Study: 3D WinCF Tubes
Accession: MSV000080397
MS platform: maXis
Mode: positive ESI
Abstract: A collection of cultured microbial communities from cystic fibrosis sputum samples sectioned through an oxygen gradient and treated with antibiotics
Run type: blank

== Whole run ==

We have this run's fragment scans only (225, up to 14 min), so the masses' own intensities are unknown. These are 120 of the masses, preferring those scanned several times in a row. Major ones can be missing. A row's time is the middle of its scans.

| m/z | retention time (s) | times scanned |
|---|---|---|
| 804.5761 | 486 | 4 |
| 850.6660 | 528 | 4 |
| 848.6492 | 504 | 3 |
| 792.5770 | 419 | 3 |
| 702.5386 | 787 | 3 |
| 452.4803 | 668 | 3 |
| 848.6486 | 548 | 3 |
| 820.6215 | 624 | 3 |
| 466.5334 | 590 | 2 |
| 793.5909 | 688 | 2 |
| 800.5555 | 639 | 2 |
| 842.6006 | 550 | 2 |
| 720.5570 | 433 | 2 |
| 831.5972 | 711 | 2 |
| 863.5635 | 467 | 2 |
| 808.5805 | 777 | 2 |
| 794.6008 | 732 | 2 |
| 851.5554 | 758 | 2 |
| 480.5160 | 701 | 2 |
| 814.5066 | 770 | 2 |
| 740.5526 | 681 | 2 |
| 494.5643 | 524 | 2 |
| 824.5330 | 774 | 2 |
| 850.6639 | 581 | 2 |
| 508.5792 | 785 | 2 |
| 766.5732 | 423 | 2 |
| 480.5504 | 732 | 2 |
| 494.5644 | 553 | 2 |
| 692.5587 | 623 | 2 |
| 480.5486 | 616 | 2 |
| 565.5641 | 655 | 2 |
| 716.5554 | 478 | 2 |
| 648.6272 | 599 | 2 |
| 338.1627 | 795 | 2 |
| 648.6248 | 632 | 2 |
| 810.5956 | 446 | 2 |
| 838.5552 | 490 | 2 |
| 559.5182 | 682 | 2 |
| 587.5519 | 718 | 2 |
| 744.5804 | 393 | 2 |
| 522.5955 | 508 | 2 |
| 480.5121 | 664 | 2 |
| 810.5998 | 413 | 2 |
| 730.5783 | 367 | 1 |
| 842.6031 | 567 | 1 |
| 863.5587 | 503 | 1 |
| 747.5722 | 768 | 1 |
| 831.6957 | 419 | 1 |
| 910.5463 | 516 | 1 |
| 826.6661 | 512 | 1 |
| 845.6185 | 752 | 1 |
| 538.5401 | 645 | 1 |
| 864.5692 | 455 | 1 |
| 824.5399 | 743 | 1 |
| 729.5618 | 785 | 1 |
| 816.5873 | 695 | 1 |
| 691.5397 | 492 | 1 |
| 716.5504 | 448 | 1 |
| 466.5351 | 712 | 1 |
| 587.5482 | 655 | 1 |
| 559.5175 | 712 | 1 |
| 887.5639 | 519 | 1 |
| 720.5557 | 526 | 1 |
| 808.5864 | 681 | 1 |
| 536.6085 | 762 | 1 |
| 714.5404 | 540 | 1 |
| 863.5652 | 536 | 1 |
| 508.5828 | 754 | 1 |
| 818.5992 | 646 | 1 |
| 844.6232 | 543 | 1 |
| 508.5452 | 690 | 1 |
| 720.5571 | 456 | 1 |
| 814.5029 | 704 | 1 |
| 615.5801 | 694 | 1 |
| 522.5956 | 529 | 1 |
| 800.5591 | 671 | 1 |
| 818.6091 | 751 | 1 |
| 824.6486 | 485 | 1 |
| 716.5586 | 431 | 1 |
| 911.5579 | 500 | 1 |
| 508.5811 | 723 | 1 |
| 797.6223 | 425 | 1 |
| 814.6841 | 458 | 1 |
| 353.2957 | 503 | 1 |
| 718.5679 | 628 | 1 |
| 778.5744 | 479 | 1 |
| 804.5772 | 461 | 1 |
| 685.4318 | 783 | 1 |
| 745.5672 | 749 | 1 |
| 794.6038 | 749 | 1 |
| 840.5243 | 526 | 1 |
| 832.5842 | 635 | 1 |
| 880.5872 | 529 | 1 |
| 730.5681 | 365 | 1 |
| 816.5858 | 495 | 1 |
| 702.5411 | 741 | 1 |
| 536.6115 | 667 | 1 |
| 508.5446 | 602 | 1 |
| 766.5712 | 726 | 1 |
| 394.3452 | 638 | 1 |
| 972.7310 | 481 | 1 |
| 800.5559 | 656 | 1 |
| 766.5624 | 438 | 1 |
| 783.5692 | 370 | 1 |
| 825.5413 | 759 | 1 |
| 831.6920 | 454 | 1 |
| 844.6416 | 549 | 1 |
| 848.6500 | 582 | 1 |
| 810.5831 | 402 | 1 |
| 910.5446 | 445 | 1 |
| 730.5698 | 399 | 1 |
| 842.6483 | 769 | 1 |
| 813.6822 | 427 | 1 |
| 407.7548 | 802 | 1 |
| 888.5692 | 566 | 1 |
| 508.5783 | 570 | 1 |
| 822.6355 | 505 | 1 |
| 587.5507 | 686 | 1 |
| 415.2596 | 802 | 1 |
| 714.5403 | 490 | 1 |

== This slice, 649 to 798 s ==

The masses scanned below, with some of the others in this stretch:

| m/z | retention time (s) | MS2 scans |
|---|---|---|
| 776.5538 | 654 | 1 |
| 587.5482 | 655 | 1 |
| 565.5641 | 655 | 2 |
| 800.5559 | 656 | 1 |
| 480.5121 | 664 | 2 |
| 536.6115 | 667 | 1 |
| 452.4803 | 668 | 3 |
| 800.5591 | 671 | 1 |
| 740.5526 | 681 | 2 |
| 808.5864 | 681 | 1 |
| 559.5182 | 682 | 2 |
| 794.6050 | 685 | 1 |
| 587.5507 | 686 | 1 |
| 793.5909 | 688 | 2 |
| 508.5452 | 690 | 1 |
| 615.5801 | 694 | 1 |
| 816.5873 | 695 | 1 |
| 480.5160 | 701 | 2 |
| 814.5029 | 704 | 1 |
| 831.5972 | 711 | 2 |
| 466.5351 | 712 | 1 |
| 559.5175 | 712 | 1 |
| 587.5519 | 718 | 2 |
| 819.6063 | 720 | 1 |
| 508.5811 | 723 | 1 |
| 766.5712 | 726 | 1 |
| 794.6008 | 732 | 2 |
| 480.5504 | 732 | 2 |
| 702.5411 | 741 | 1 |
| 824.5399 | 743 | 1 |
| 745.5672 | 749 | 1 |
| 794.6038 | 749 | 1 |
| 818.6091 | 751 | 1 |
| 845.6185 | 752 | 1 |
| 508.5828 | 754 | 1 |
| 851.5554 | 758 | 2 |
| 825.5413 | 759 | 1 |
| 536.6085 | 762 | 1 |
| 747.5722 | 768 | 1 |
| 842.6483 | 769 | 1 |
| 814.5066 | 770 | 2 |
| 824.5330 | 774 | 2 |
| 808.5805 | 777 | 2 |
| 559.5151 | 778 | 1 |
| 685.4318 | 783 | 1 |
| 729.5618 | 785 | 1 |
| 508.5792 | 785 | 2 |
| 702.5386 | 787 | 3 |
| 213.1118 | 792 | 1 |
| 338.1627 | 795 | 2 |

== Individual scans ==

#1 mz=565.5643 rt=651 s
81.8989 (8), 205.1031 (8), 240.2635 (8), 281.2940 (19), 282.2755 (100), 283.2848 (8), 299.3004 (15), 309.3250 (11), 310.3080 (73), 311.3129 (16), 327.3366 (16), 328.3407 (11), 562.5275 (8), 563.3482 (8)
Composition C36H73N2O2+; not identified further. A better scan would help confirm this. Much of the strong signal is not assigned to this ion.

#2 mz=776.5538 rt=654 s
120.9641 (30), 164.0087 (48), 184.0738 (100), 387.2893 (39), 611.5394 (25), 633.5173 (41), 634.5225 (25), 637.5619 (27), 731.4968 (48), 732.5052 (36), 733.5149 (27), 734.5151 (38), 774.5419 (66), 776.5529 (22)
Ion formula probably C45H79NO7P+. A better scan would help confirm this.
Peaks:
  776.5529 C45H79NO7P+ (precursor)
  734.5151 C42H73NO7P+ loss of C3H6
  733.5149 C43H74O7P+ loss of C2H5N
  731.4968 C43H72O7P+ loss of C2H7N
  611.5394 C41H71O3+ loss of C4H8NO4P
  387.2893 C25H39O3+

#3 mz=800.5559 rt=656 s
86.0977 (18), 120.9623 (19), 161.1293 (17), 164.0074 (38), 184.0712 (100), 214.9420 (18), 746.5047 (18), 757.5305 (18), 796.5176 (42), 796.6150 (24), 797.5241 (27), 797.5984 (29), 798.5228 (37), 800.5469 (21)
No confident formula. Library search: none.

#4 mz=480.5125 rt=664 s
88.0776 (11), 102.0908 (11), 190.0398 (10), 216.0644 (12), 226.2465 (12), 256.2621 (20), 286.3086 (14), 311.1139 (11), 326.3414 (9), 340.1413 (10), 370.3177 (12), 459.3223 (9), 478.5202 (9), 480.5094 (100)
Ion formula probably C32H66NO+.

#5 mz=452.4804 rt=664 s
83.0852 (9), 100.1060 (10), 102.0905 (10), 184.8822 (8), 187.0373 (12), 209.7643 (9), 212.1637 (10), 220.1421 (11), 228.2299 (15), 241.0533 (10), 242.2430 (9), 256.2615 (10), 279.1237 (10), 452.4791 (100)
Ion formula probably C30H62NO+. A better scan would help confirm this.

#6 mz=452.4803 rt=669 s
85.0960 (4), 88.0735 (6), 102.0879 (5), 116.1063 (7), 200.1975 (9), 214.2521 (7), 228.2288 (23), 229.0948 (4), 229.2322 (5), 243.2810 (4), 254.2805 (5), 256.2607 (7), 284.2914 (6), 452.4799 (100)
Ion formula probably C30H62NO+. A better scan would help confirm this.

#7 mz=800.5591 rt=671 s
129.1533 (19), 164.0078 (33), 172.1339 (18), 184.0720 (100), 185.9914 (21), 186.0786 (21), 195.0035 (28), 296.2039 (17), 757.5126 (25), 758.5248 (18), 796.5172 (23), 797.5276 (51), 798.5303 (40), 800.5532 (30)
Fragments with one fitting formula: 172.1339 C9H18NO2+. No confident formula. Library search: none.

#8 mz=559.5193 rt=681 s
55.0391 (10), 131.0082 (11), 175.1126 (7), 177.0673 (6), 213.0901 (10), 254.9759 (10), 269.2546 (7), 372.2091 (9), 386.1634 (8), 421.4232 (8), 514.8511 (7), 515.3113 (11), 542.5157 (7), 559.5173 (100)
Ion formula probably C34H68N2NaO2+. Another ion of the same compound would help confirm this.

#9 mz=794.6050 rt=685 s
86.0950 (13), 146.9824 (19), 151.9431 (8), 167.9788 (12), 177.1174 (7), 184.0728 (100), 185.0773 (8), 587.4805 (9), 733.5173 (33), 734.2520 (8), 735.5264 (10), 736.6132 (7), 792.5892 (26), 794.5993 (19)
Probably PC O-38:5, C46H84NO7P, as [M+H]+.
Peaks:
  794.5993 C46H85NO7P+ (precursor)
  735.5264 C43H76O7P+ loss of C3H9N
  587.4805 C34H68O5P+
  146.9824 C4H4O4P+
  86.0950 C5H12N+

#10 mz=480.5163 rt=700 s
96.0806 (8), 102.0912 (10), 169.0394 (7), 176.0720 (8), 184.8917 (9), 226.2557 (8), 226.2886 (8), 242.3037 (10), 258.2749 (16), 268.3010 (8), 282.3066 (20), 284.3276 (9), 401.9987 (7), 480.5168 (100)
Ion formula probably C32H66NO+. A better scan would help confirm this.

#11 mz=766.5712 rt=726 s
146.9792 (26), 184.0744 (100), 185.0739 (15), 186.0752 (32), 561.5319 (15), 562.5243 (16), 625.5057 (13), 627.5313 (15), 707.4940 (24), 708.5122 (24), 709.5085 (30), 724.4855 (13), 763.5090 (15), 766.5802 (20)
Ion formula probably C44H81NO7P+.
Peaks:
  766.5802 C44H81NO7P+ (precursor)
  709.5085 C41H74O7P+ loss of C3H7N
  707.4940 C41H72O7P+ loss of C3H9N
  627.5313 C41H71O4+ loss of C3H10NO3P
  561.5319 C34H74O3P+
  186.0752 C8H12NO4+

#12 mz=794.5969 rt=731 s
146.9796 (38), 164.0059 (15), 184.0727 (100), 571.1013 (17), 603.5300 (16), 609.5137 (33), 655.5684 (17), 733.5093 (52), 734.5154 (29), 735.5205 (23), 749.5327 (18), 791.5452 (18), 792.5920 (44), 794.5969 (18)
Neutral losses: C2H7N to 749.5327, C3H9N to 735.5205. No confident formula. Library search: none.

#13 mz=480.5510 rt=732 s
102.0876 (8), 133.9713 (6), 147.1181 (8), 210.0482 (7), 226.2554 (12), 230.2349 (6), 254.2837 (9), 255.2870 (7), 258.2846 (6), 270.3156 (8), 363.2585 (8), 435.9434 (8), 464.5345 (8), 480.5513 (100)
Ion formula probably C33H70N+. A better scan would help confirm this.

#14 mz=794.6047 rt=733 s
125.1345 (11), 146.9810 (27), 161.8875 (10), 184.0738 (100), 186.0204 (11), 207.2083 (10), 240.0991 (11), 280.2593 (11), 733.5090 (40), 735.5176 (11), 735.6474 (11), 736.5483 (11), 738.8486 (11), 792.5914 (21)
Probably PC O-38:5, C46H84NO7P, as [M+H]+.

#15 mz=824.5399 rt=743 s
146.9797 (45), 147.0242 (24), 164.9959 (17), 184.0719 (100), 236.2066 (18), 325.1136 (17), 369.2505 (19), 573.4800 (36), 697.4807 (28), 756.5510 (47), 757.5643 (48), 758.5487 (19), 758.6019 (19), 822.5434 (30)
Ion formula probably C45H79NO10P+.

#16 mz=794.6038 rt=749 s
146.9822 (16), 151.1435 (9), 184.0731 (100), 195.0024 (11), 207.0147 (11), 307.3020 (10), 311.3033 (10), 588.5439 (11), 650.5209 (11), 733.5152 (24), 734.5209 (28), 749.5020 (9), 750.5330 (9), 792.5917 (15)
Probably PC O-38:5, C46H84NO7P, as [M+H]+.
Peaks:
  650.5209 C39H73NO4P+ loss of C7H12O3
  588.5439 C35H75NO3P+

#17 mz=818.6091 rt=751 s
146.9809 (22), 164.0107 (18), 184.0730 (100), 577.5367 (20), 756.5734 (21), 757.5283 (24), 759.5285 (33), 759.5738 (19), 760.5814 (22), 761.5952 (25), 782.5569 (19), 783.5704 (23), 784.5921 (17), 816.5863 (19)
Neutral losses: H2O + NH3 to 783.5704, C3H9N to 759.5285. No confident formula. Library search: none.

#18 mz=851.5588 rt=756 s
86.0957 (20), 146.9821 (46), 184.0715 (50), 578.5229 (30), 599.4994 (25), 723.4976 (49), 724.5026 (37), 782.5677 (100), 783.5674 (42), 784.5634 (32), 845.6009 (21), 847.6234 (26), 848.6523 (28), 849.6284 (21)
Fragments with one fitting formula: 86.0957 C5H12N+. No confident formula. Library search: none.

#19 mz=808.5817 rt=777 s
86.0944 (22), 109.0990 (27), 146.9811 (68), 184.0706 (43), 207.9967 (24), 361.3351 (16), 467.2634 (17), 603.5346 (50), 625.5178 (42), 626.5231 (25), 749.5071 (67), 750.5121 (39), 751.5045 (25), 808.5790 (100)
C44H84NNaO8P+; most likely C44H84NO8P as [M+Na]+. No structure assigned. Likely class: Glycerophospholipids.
Peaks:
  749.5071 C41H75NaO8P+ loss of C3H9N
  207.9967 C3H8NNaO6P+
  146.9811 C2H5NaO4P+

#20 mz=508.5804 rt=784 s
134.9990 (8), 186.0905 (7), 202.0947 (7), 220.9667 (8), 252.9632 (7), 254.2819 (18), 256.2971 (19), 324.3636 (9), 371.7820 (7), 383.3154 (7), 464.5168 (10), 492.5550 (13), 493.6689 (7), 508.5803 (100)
Ion formula probably C35H74N+.

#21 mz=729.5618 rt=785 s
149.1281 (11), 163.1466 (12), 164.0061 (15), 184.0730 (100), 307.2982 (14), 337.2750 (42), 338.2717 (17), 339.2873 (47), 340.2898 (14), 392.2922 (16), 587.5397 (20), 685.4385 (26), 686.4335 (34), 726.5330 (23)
No confident formula. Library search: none.

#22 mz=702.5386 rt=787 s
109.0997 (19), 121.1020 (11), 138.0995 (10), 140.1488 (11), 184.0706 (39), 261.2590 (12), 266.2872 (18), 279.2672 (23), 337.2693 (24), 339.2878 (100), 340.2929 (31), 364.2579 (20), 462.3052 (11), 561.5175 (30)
Ion formula probably C39H77NO7P+. Likely class: Glycerophospholipids.
Peaks:
  364.2579 C18H39NO4P+
  339.2878 C21H39O3+
  279.2672 C19H35O+
  261.2590 C19H33+
  121.1020 C9H13+
  109.0997 C8H13+

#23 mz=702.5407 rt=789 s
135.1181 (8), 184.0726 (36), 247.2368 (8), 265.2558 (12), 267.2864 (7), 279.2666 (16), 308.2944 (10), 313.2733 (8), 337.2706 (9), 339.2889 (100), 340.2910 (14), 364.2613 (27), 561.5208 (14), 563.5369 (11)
Composition C39H77NO7P+; not identified further. Likely class: Glycerophospholipids.
Peaks:
  563.5369 C37H71O3+ loss of C2H6NO4P
  561.5208 C37H69O3+ loss of C2H8NO4P
  339.2889 C21H39O3+
  337.2706 C21H37O3+
  313.2733 C19H37O3+
  308.2944 C20H38NO+
  279.2666 C19H35O+

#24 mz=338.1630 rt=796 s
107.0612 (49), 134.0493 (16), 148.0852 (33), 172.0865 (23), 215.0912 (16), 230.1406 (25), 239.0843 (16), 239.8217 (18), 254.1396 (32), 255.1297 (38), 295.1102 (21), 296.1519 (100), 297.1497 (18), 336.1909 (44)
Neutral losses: C2H2O to 296.1519. No confident formula. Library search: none.

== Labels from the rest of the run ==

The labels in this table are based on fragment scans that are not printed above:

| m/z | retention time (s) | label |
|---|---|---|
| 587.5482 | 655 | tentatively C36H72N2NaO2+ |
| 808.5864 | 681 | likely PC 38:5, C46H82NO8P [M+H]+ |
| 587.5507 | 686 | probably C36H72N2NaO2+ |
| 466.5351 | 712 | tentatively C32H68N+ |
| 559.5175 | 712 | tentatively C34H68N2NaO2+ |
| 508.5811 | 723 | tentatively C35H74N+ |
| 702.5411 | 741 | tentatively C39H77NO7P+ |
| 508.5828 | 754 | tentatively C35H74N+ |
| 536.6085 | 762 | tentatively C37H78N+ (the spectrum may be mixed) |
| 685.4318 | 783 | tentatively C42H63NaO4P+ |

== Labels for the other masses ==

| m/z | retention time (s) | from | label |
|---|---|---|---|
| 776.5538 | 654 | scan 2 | tentatively C45H79NO7P+ |
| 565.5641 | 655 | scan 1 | probably C36H73N2O2+ (the spectrum may be mixed) |
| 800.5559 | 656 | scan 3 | unassigned |
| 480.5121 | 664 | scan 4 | tentatively C32H66NO+ |
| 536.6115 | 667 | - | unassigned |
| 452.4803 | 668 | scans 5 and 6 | tentatively C30H62NO+ |
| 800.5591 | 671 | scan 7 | unassigned |
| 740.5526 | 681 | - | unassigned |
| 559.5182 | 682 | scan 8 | tentatively C34H68N2NaO2+ |
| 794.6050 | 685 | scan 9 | likely PC O-38:5, C46H84NO7P [M+H]+ |
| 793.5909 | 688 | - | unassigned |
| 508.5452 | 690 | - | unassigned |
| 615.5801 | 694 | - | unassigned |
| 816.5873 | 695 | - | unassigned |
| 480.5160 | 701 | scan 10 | tentatively C32H66NO+ |
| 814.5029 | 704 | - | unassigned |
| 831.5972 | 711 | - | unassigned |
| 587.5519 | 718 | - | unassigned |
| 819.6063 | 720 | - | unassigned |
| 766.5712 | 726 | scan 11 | tentatively C44H81NO7P+ |
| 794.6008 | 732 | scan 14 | likely PC O-38:5, C46H84NO7P [M+H]+ |
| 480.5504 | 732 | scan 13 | tentatively C33H70N+ |
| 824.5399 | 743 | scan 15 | tentatively C45H79NO10P+ |
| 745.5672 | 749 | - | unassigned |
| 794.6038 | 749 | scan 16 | likely PC O-38:5, C46H84NO7P [M+H]+ |
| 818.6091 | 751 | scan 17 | unassigned |
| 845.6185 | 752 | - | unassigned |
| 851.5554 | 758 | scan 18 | unassigned |
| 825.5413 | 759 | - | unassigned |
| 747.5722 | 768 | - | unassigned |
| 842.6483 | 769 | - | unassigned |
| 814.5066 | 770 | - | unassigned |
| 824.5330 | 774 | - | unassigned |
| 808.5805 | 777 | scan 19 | probably C44H84NO8P [M+Na]+ |
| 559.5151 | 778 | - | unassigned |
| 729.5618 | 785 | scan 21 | unassigned |
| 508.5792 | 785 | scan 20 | tentatively C35H74N+ |
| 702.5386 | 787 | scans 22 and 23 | tentatively C39H77NO7P+ |
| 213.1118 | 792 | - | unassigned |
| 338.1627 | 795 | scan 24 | unassigned |